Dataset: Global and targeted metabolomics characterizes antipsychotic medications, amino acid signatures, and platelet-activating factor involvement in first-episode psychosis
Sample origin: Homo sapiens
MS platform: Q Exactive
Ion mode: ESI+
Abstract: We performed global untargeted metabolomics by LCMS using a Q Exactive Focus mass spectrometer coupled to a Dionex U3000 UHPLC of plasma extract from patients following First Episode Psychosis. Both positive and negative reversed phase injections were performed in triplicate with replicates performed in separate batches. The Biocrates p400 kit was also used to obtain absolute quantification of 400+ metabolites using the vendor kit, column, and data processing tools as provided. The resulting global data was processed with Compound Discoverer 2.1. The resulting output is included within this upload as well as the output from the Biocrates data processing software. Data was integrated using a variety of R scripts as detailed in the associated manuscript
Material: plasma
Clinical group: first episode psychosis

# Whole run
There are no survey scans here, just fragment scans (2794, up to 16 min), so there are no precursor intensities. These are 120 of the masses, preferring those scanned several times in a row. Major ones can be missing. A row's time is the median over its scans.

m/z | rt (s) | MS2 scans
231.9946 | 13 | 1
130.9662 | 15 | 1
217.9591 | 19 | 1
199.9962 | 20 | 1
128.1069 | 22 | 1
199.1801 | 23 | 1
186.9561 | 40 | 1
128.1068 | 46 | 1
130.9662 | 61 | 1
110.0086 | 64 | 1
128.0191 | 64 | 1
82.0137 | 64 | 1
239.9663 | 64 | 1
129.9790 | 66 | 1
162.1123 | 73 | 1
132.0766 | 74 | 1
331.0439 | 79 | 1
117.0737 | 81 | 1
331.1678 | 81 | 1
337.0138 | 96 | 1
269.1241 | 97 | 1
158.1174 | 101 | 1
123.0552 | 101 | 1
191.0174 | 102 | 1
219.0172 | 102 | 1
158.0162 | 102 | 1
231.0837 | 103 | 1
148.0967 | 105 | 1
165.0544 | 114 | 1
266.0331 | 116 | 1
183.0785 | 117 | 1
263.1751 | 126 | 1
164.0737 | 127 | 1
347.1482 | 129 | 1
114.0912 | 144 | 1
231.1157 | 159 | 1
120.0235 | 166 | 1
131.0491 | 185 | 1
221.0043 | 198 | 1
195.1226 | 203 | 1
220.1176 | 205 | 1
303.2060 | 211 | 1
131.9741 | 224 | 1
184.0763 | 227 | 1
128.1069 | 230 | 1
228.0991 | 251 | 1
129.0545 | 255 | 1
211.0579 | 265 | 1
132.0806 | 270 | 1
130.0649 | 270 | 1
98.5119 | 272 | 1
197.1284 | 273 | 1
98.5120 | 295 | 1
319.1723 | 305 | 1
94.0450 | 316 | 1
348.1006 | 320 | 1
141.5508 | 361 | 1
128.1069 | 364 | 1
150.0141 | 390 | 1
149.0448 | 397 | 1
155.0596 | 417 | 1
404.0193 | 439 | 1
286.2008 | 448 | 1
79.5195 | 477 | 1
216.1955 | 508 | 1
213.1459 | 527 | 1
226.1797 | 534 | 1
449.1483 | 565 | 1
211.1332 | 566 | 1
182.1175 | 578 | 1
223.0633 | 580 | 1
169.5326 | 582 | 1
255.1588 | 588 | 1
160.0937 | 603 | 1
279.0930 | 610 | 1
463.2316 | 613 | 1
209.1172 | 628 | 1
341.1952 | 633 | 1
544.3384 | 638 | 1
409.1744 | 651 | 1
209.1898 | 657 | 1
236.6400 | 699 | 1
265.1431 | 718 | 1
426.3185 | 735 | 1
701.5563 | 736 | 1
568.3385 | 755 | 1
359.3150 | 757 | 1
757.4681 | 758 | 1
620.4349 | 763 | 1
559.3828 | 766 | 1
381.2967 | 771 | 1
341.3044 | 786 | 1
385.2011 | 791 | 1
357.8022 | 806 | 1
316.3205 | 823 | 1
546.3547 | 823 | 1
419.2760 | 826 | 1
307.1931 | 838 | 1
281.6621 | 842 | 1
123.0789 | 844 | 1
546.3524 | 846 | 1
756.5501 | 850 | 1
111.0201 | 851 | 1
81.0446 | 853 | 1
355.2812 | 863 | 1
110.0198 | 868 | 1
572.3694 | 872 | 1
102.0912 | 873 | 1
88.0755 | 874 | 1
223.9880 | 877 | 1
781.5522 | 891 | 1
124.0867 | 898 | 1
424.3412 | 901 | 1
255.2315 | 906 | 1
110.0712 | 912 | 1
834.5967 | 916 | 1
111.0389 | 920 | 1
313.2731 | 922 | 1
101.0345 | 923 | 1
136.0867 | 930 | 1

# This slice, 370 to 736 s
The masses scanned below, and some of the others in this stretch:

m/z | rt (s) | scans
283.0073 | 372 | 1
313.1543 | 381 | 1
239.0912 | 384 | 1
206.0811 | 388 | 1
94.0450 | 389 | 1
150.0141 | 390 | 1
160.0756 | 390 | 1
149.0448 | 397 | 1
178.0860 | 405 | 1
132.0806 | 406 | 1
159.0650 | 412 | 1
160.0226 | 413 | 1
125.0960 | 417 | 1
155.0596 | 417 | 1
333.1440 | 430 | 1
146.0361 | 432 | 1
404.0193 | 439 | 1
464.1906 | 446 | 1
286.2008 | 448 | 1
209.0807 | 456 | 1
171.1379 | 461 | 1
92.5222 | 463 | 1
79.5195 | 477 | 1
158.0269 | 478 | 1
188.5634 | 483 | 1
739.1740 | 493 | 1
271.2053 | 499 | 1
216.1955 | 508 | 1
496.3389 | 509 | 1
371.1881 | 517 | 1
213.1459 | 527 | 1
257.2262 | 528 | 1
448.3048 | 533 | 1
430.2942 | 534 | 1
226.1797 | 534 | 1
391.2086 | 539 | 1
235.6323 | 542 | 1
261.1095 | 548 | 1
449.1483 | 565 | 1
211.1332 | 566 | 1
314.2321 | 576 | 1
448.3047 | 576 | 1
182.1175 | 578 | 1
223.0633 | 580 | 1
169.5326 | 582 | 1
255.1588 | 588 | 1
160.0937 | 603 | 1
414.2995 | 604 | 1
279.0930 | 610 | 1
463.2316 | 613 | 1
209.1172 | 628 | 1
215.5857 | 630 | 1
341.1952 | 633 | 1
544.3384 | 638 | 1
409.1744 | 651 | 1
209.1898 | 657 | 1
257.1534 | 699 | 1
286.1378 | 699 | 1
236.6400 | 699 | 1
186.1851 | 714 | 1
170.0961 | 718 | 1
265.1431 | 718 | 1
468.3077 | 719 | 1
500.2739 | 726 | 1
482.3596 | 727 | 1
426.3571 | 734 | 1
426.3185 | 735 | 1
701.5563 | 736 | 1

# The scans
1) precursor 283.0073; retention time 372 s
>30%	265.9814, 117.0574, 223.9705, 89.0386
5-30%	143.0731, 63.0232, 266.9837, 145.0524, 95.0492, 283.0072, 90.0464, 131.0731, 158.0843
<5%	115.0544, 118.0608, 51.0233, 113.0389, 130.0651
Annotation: Likely formula C11H11BrN2O2 ([M+H]+, ion C11H12BrN2O2+).
Structure candidates for C11H11BrN2O2 [M+H]+, most likely first: 2-amino-3-(6-bromo-1H-indol-3-yl)propanoic acid, NC(Cc1c[nH]c2cc(Br)ccc12)C(=O)O: 0.33; 5-Bromo-tryptophan, NC(Cc1c[nH]c2ccc(Br)cc12)C(=O)O: 0.22; none of these: 0.45
Peaks: 51.0233 = C4H3+; 63.0232 = C5H3+; 89.0386 = C7H5+; 95.0492 = C6H7O+; 115.0544 = C9H7+; 117.0574 = C8H7N+•; 143.0731 = C10H9N+•; 145.0524 = C9H7NO+•; 223.9705 = C9H7BrNO+ (C2H5NO lost); 265.9814 = C11H9BrNO2+ (NH3 lost); 283.0072 = C11H12BrN2O2+ (precursor)

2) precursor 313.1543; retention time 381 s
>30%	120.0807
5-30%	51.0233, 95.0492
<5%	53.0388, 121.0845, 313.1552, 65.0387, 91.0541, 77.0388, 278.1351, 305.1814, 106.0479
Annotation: [M+H]+ of C18H20N2O3; probably Phe-Phe, NC(Cc1ccccc1)C(=O)NC(Cc1ccccc1)C(=O)O or a near isomer.
Peaks: 51.0233 = C4H3+; 95.0492 = C6H7O+; 120.0807 = C8H10N+; 313.1552 = C18H21N2O3+ (precursor)

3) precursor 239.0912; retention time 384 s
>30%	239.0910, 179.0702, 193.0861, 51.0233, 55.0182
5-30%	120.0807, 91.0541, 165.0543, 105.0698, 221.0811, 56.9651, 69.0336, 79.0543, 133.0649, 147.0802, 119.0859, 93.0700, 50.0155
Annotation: C12H15O5+ fits the precursor's mass; [M+H]+ of C12H14O5. Structure not assigned.
Peaks: 50.0155 = C4H2+•; 51.0233 = C4H3+; 55.0182 = C3H3O+; 69.0336 = C4H5O+; 79.0543 = C6H7+; 91.0541 = C7H7+; 93.0700 = C7H9+; 105.0698 = C8H9+; 119.0859 = C9H11+; 133.0649 = C9H9O+; 147.0802 = C10H11O+ (C2H4O4 lost); 165.0543 = C9H9O3+ (C3H6O2 lost); 179.0702 = C10H11O3+ (C2H4O2 lost); 193.0861 = C11H13O3+ (CH2O2 lost); 221.0811 = C12H13O4+ (H2O lost); 239.0910 = C12H15O5+ (precursor)

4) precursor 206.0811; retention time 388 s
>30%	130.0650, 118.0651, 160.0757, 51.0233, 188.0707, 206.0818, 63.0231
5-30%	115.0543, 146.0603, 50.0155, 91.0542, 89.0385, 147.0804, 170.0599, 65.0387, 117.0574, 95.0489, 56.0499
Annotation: Tentative: Indolelactic acid (C11H11NO3, [M+H]+), O=C(O)C(O)Cc1c[nH]c2ccccc12, or a close isomer.
Peaks: 91.0542 = C7H7+; 115.0543 = C9H7+ (C2H5NO3 lost); 117.0574 = C8H7N+•; 118.0651 = C8H8N+ (C3H4O3 lost); 130.0650 = C9H8N+ (C2H4O3 lost); 146.0603 = C9H8NO+ (C2H4O2 lost); 160.0757 = C10H10NO+ (CH2O2 lost); 170.0599 = C11H8NO+ (2 H2O lost); 188.0707 = C11H10NO2+ (H2O lost); 206.0818 = C11H12NO3+ (precursor)

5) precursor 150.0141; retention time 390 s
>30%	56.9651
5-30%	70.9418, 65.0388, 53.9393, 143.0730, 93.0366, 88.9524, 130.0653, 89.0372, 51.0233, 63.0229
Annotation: No annotation.

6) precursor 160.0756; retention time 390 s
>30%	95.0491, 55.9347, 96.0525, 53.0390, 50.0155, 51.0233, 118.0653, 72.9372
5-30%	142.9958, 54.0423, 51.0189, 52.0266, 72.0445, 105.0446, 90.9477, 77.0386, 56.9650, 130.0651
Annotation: Ion formula C10H10NO+; adduct and structure open. May be an in-source fragment.
Peaks: 50.0155 = C4H2+•; 51.0233 = C4H3+; 53.0390 = C4H5+; 72.0445 = C3H6NO+ (C7H4 lost); 77.0386 = C6H5+ (C4H5NO lost); 95.0491 = C6H7O+ (C4H3N lost); 118.0653 = C8H8N+ (C2H2O lost); 130.0651 = C9H8N+ (CH2O lost)

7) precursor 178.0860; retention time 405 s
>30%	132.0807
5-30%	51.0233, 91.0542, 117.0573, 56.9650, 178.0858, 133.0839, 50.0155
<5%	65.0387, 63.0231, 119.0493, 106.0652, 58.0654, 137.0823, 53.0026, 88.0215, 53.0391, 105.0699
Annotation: Likely formula C10H11NO2 ([M+H]+, ion C10H12NO2+).
Peaks: 50.0155 = C4H2+•; 51.0233 = C4H3+; 91.0542 = C7H7+ (C3H5NO2 lost); 117.0573 = C8H7N+•; 132.0807 = C9H10N+ (CH2O2 lost); 178.0858 = C10H12NO2+ (precursor)

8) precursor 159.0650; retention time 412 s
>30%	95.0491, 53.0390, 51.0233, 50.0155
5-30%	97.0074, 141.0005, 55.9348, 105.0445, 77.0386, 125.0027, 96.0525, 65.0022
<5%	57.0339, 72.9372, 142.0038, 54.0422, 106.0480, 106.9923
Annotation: Ion formula C7H11O4+; adduct and structure open. May be an in-source fragment.
Peaks: 50.0155 = C4H2+•; 51.0233 = C4H3+; 53.0390 = C4H5+; 65.0022 = C4HO+; 77.0386 = C6H5+; 95.0491 = C6H7O+ (CH2O2 + H2O lost)

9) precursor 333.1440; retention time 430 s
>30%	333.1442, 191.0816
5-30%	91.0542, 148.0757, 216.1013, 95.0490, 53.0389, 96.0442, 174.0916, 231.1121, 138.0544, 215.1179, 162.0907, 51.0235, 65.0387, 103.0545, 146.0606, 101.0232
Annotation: Ion formula C17H21N2O5+; adduct and structure open.
Structure candidates for C17H20N2O5 [M+H]+, most likely first: Cc1ccc2c(c1)N1C(=O)OCC1CCN(C(=O)CCC(=O)O)C2: 0.15; none of these: 0.85
Peaks: 51.0235 = C4H3+; 53.0389 = C4H5+; 65.0387 = C5H5+; 91.0542 = C7H7+; 95.0490 = C6H7O+; 96.0442 = C5H6NO+; 101.0232 = C4H5O3+; 103.0545 = C8H7+; 138.0544 = C7H8NO2+; 146.0606 = C9H8NO+; 148.0757 = C9H10NO+; 162.0907 = C10H12NO+; 174.0916 = C11H12NO+; 191.0816 = C10H11N2O2+; 215.1179 = C13H15N2O+; 216.1013 = C13H14NO2+; 231.1121 = C13H15N2O2+; 333.1442 = C17H21N2O5+ (precursor)

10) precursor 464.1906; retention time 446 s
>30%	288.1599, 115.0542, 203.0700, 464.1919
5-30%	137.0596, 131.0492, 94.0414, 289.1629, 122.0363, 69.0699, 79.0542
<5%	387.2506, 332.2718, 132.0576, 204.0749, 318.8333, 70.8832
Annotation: Likely formula C23H29NO9 ([M+H]+, ion C23H30NO9+). Likely class: Organooxygen compounds.
Structure candidates for C23H29NO9 [M+H]+, most likely first: COc1cc(C=CC=CC(=O)N2CCCCC2)ccc1OC1OC(C(=O)O)C(O)C(O)C1O (in silico): 0.22; none of these: 0.78
Peaks: 69.0699 = C5H9+; 79.0542 = C6H7+; 94.0414 = C6H6O+•; 115.0542 = C9H7+; 131.0492 = C9H7O+; 137.0596 = C8H9O2+; 203.0700 = C12H11O3+; 288.1599 = C17H22NO3+; 464.1919 = C23H30NO9+ (precursor)

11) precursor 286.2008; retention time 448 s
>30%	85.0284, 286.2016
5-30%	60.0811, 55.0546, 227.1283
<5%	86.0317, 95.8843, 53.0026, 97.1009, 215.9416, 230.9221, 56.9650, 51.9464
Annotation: Fragments are those of a acylcarnitine. Mass fits CAR 8:1, C15H27NO4, as [M+H]+.
Peaks: 55.0546 = C4H7+; 60.0811 = C3H10N+; 85.0284 = C4H5O2+; 227.1283 = C12H19O4+ (C3H9N lost); 286.2016 = C15H28NO4+ (precursor)

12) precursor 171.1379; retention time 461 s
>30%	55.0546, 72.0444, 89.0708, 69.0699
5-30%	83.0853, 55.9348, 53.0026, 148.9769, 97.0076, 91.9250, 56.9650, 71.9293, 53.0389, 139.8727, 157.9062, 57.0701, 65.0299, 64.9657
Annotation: Likely formula C10H18O2 ([M+H]+, ion C10H19O2+).
Structure candidates for C10H18O2 [M+H]+, most likely first: non-8-enyl formate, C=CCCCCCCCOC=O: 0.06; 2,6-dimethylhept-5-enyl formate, CC(C)=CCCC(C)COC=O: 0.06; none of these: 0.88
Peaks: 53.0026 = C3HO+; 53.0389 = C4H5+; 55.0546 = C4H7+; 57.0701 = C4H9+; 69.0699 = C5H9+; 83.0853 = C6H11+ (C4H8O2 lost)

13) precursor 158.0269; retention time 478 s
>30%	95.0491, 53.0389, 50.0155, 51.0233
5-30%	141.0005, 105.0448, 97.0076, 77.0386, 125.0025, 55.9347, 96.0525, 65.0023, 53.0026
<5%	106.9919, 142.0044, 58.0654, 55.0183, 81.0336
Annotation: Tentative: Benzenesulfonamide (C6H7NO2S, [M+H]+), NS(=O)(=O)c1ccccc1, or a close isomer.
Peaks: 50.0155 = C4H2+•; 51.0233 = C4H3+; 53.0389 = C4H5+; 55.0183 = C3H3O+; 65.0023 = C4HO+ (C2H7NOS lost); 77.0386 = C6H5+ (H3NO2S lost); 81.0336 = C5H5O+ (CH3NOS lost); 95.0491 = C6H7O+ (HNOS lost)

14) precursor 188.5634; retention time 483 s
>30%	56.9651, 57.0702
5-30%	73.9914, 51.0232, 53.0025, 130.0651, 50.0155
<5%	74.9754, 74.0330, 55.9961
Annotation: No confident match or formula.

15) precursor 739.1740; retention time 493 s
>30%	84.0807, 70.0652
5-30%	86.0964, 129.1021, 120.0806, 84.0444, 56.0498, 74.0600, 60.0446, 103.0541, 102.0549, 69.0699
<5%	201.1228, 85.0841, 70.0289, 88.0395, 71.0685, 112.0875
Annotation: Low-mass fragments fit 129.1021 C6H13N2O+, 120.0806 C8H10N+, 103.0541 C8H7+, 102.0549 C4H8NO2+, 86.0964 C5H12N+, 84.0807 C5H10N+, 84.0444 C4H6NO+, 74.0600 C3H8NO+, 70.0652 C4H8N+, 69.0699 C5H9+, 60.0446 C2H6NO+, 56.0498 C3H6N+. Commonly read as 120.0806 (phenylalanine immonium), 86.0964 (leucine or isoleucine immonium), 84.0807 (lysine or pipecolate immonium), though other structures fit. Candidate ion formulas, none certain: C21H35N6O23+ 0.23.

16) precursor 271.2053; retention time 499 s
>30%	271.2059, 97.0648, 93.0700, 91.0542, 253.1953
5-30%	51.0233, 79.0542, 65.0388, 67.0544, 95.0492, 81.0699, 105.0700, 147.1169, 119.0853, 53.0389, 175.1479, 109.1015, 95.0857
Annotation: Ion formula C19H27O+; adduct and structure open.
Peaks: 51.0233 = C4H3+; 53.0389 = C4H5+; 65.0388 = C5H5+; 67.0544 = C5H7+; 79.0542 = C6H7+; 81.0699 = C6H9+; 91.0542 = C7H7+; 93.0700 = C7H9+; 95.0492 = C6H7O+; 95.0857 = C7H11+; 97.0648 = C6H9O+; 105.0700 = C8H9+; 109.1015 = C8H13+; 119.0853 = C9H11+; 147.1169 = C11H15+; 175.1479 = C13H19+ (C6H8O lost); 253.1953 = C19H25+ (H2O lost); 271.2059 = C19H27O+ (precursor)

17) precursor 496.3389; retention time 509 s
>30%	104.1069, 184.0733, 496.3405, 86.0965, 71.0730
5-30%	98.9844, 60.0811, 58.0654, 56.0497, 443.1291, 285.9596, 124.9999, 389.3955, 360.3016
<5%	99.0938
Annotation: LPC 16:0, C24H50NO7P, [M+H]+; lysophosphatidylcholine by its class-specific fragments.
Peaks: 56.0497 = C3H6N+; 58.0654 = C3H8N+; 60.0811 = C3H10N+; 86.0965 = C5H12N+; 98.9844 = H4O4P+; 104.1069 = C5H14NO+; 124.9999 = C2H6O4P+; 184.0733 = C5H15NO4P+; 496.3405 = C24H51NO7P+ (precursor)

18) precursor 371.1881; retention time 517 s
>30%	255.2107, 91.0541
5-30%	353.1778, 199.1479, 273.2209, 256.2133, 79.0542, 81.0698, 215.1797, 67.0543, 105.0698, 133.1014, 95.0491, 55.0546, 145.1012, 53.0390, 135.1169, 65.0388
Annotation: Ion formula C19H31O5S+; adduct and structure open.
Peaks: 53.0390 = C4H5+; 55.0546 = C4H7+; 65.0388 = C5H5+; 67.0543 = C5H7+; 79.0542 = C6H7+; 81.0698 = C6H9+; 91.0541 = C7H7+; 95.0491 = C6H7O+; 105.0698 = C8H9+; 133.1014 = C10H13+; 135.1169 = C10H15+; 145.1012 = C11H13+; 199.1479 = C15H19+; 215.1797 = C16H23+; 273.2209 = C19H29O+ (H2O4S lost); 353.1778 = C19H29O4S+ (H2O lost)

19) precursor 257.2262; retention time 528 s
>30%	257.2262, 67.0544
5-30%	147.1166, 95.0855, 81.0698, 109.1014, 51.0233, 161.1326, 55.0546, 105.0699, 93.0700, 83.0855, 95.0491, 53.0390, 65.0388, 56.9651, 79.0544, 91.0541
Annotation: Ion formula C19H29+; adduct and structure open.
Structure candidates, most likely first: Androstane-3,17-diol, CC12CCC3C(CCC4CC(O)CCC43C)C1CCC2O as [M+H-2H2O]+: 0.20; CC12C=CCC1C1CC=C3CCCCC3(C)C1CC2 as [M+H]+: 0.12; Androstenol, CC12C=CCC1C1CCC3CC(O)CCC3(C)C1CC2 as [M+H-H2O]+: 0.09; CC12CCCC=C1CCC1C2CCC2(C)C(O)CCC12 as [M+H-H2O]+: 0.06; CC12CCCC1C1C(O)C=C3CCCCC3(C)C1CC2 as [M+H-H2O]+: 0.05; none of these: 0.48
Peaks: 51.0233 = C4H3+; 53.0390 = C4H5+; 55.0546 = C4H7+; 65.0388 = C5H5+; 67.0544 = C5H7+; 79.0544 = C6H7+; 81.0698 = C6H9+; 83.0855 = C6H11+; 91.0541 = C7H7+; 93.0700 = C7H9+; 95.0855 = C7H11+; 105.0699 = C8H9+; 109.1014 = C8H13+; 147.1166 = C11H15+; 161.1326 = C12H17+ (C7H12 lost); 257.2262 = C19H29+ (precursor)

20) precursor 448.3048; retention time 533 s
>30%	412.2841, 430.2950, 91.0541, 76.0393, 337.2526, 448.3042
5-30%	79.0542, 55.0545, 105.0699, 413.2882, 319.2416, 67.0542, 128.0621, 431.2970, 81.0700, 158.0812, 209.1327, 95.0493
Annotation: Ion formula C26H42NO5+; adduct and structure open. Likely class: Steroids and steroid derivatives.
Peaks: 55.0545 = C4H7+; 67.0542 = C5H7+; 76.0393 = C2H6NO2+; 79.0542 = C6H7+; 81.0700 = C6H9+; 91.0541 = C7H7+; 95.0493 = C6H7O+; 105.0699 = C8H9+; 128.0621 = C10H8+•; 158.0812 = C7H12NO3+; 209.1327 = C16H17+; 319.2416 = C24H31+; 337.2526 = C24H33O+; 412.2841 = C26H38NO3+ (2 H2O lost); 430.2950 = C26H40NO4+ (H2O lost); 448.3042 = C26H42NO5+ (precursor)

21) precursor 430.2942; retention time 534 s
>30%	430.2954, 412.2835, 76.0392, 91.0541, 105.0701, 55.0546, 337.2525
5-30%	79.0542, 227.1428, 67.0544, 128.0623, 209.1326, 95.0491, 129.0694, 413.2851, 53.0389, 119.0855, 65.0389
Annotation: Ion formula C26H40NO4+; adduct and structure open. Likely class: Steroids and steroid derivatives.
Peaks: 53.0389 = C4H5+; 55.0546 = C4H7+; 65.0389 = C5H5+; 67.0544 = C5H7+; 76.0392 = C2H6NO2+; 79.0542 = C6H7+; 91.0541 = C7H7+; 95.0491 = C6H7O+; 105.0701 = C8H9+; 119.0855 = C9H11+; 128.0623 = C10H8+•; 129.0694 = C10H9+; 209.1326 = C16H17+; 227.1428 = C16H19O+; 337.2525 = C24H33O+ (C2H7NO3 lost); 412.2835 = C26H38NO3+ (H2O lost); 430.2954 = C26H40NO4+ (precursor)

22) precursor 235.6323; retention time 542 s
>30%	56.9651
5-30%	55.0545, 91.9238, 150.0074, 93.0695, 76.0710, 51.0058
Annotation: Unknown.

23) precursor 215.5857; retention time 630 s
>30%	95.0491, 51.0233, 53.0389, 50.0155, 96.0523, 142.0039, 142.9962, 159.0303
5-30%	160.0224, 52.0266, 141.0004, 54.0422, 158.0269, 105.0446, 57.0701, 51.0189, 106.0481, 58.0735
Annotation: No annotation.

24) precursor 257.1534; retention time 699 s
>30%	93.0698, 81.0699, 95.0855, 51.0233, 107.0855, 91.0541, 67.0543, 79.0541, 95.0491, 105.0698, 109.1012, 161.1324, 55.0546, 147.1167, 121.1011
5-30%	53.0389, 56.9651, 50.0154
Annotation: Ion formula probably C17H21O2+.
Peaks: 50.0154 = C4H2+•; 51.0233 = C4H3+; 53.0389 = C4H5+; 55.0546 = C4H7+; 67.0543 = C5H7+; 79.0541 = C6H7+; 81.0699 = C6H9+; 91.0541 = C7H7+; 93.0698 = C7H9+; 95.0491 = C6H7O+; 95.0855 = C7H11+; 105.0698 = C8H9+; 107.0855 = C8H11+; 109.1012 = C8H13+; 121.1011 = C9H13+; 147.1167 = C11H15+; 161.1324 = C12H17+ (C5H4O2 lost)

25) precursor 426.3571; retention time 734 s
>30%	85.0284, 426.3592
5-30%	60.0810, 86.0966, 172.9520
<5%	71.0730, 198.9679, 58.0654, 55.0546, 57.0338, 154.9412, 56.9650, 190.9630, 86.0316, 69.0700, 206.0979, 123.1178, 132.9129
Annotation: Ion formula C25H48NO4+; adduct and structure open. Likely class: Fatty Acyls.
Peaks: 60.0810 = C3H10N+; 85.0284 = C4H5O2+; 86.0966 = C5H12N+; 426.3592 = C25H48NO4+ (precursor)

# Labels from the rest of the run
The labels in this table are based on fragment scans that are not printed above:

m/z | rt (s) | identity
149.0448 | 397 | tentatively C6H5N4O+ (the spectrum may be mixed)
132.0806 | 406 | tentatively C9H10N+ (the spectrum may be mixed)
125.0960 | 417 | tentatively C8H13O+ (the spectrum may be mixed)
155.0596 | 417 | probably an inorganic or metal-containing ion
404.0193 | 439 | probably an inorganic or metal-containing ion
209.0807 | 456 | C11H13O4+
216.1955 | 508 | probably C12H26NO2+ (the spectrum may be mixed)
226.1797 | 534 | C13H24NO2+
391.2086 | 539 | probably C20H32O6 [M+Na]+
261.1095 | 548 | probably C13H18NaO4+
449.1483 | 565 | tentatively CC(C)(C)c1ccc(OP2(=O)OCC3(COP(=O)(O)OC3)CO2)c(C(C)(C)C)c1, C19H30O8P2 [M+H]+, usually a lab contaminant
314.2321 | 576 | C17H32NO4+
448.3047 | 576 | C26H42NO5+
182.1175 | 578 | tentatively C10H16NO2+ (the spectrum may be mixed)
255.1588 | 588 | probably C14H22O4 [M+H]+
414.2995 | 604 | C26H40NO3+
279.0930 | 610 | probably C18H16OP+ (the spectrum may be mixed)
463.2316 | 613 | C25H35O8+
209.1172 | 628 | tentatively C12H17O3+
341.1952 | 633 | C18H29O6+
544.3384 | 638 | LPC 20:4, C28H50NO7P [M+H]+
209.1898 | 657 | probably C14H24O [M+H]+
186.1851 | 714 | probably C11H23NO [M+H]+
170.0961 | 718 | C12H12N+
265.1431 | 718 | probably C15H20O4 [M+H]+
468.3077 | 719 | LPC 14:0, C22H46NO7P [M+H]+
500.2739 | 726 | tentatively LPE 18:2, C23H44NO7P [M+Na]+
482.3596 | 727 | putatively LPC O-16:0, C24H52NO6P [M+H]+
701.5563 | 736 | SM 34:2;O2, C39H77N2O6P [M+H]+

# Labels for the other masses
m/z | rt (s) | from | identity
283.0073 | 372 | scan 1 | probably C11H11BrN2O2 [M+H]+
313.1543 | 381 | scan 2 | likely Phe-Phe or an isomer, C18H20N2O3 [M+H]+
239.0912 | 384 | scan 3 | probably C12H14O5 [M+H]+
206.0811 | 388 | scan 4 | tentatively Indolelactic acid or an isomer, C11H11NO3 [M+H]+
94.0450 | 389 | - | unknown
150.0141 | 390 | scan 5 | unknown
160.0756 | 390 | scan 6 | probably C10H10NO+
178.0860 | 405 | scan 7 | probably C10H11NO2 [M+H]+
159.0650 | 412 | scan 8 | C7H11O4+
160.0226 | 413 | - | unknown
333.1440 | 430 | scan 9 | C17H21N2O5+
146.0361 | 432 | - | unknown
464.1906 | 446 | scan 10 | probably C23H29NO9 [M+H]+
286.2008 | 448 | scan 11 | CAR 8:1, C15H27NO4 [M+H]+
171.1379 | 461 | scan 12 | probably C10H18O2 [M+H]+
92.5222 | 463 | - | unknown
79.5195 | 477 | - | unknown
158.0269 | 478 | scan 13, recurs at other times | tentatively Benzenesulfonamide or an isomer, C6H7NO2S [M+H]+ (perhaps background, or a peak's tail)
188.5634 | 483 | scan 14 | unknown
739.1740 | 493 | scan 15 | unknown
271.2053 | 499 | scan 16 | C19H27O+
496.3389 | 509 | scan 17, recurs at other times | LPC 16:0, C24H50NO7P [M+H]+ (perhaps background, or a peak's tail)
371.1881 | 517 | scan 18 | C19H31O5S+
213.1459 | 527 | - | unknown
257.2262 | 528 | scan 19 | C19H29+
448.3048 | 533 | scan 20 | C26H42NO5+
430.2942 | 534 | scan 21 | C26H40NO4+
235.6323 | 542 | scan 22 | unknown
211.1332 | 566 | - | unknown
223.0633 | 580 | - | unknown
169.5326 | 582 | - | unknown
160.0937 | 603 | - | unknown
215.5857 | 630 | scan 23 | unknown
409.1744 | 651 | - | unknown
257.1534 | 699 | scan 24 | tentatively C17H21O2+
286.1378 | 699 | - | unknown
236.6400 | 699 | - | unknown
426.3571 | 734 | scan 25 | C25H48NO4+
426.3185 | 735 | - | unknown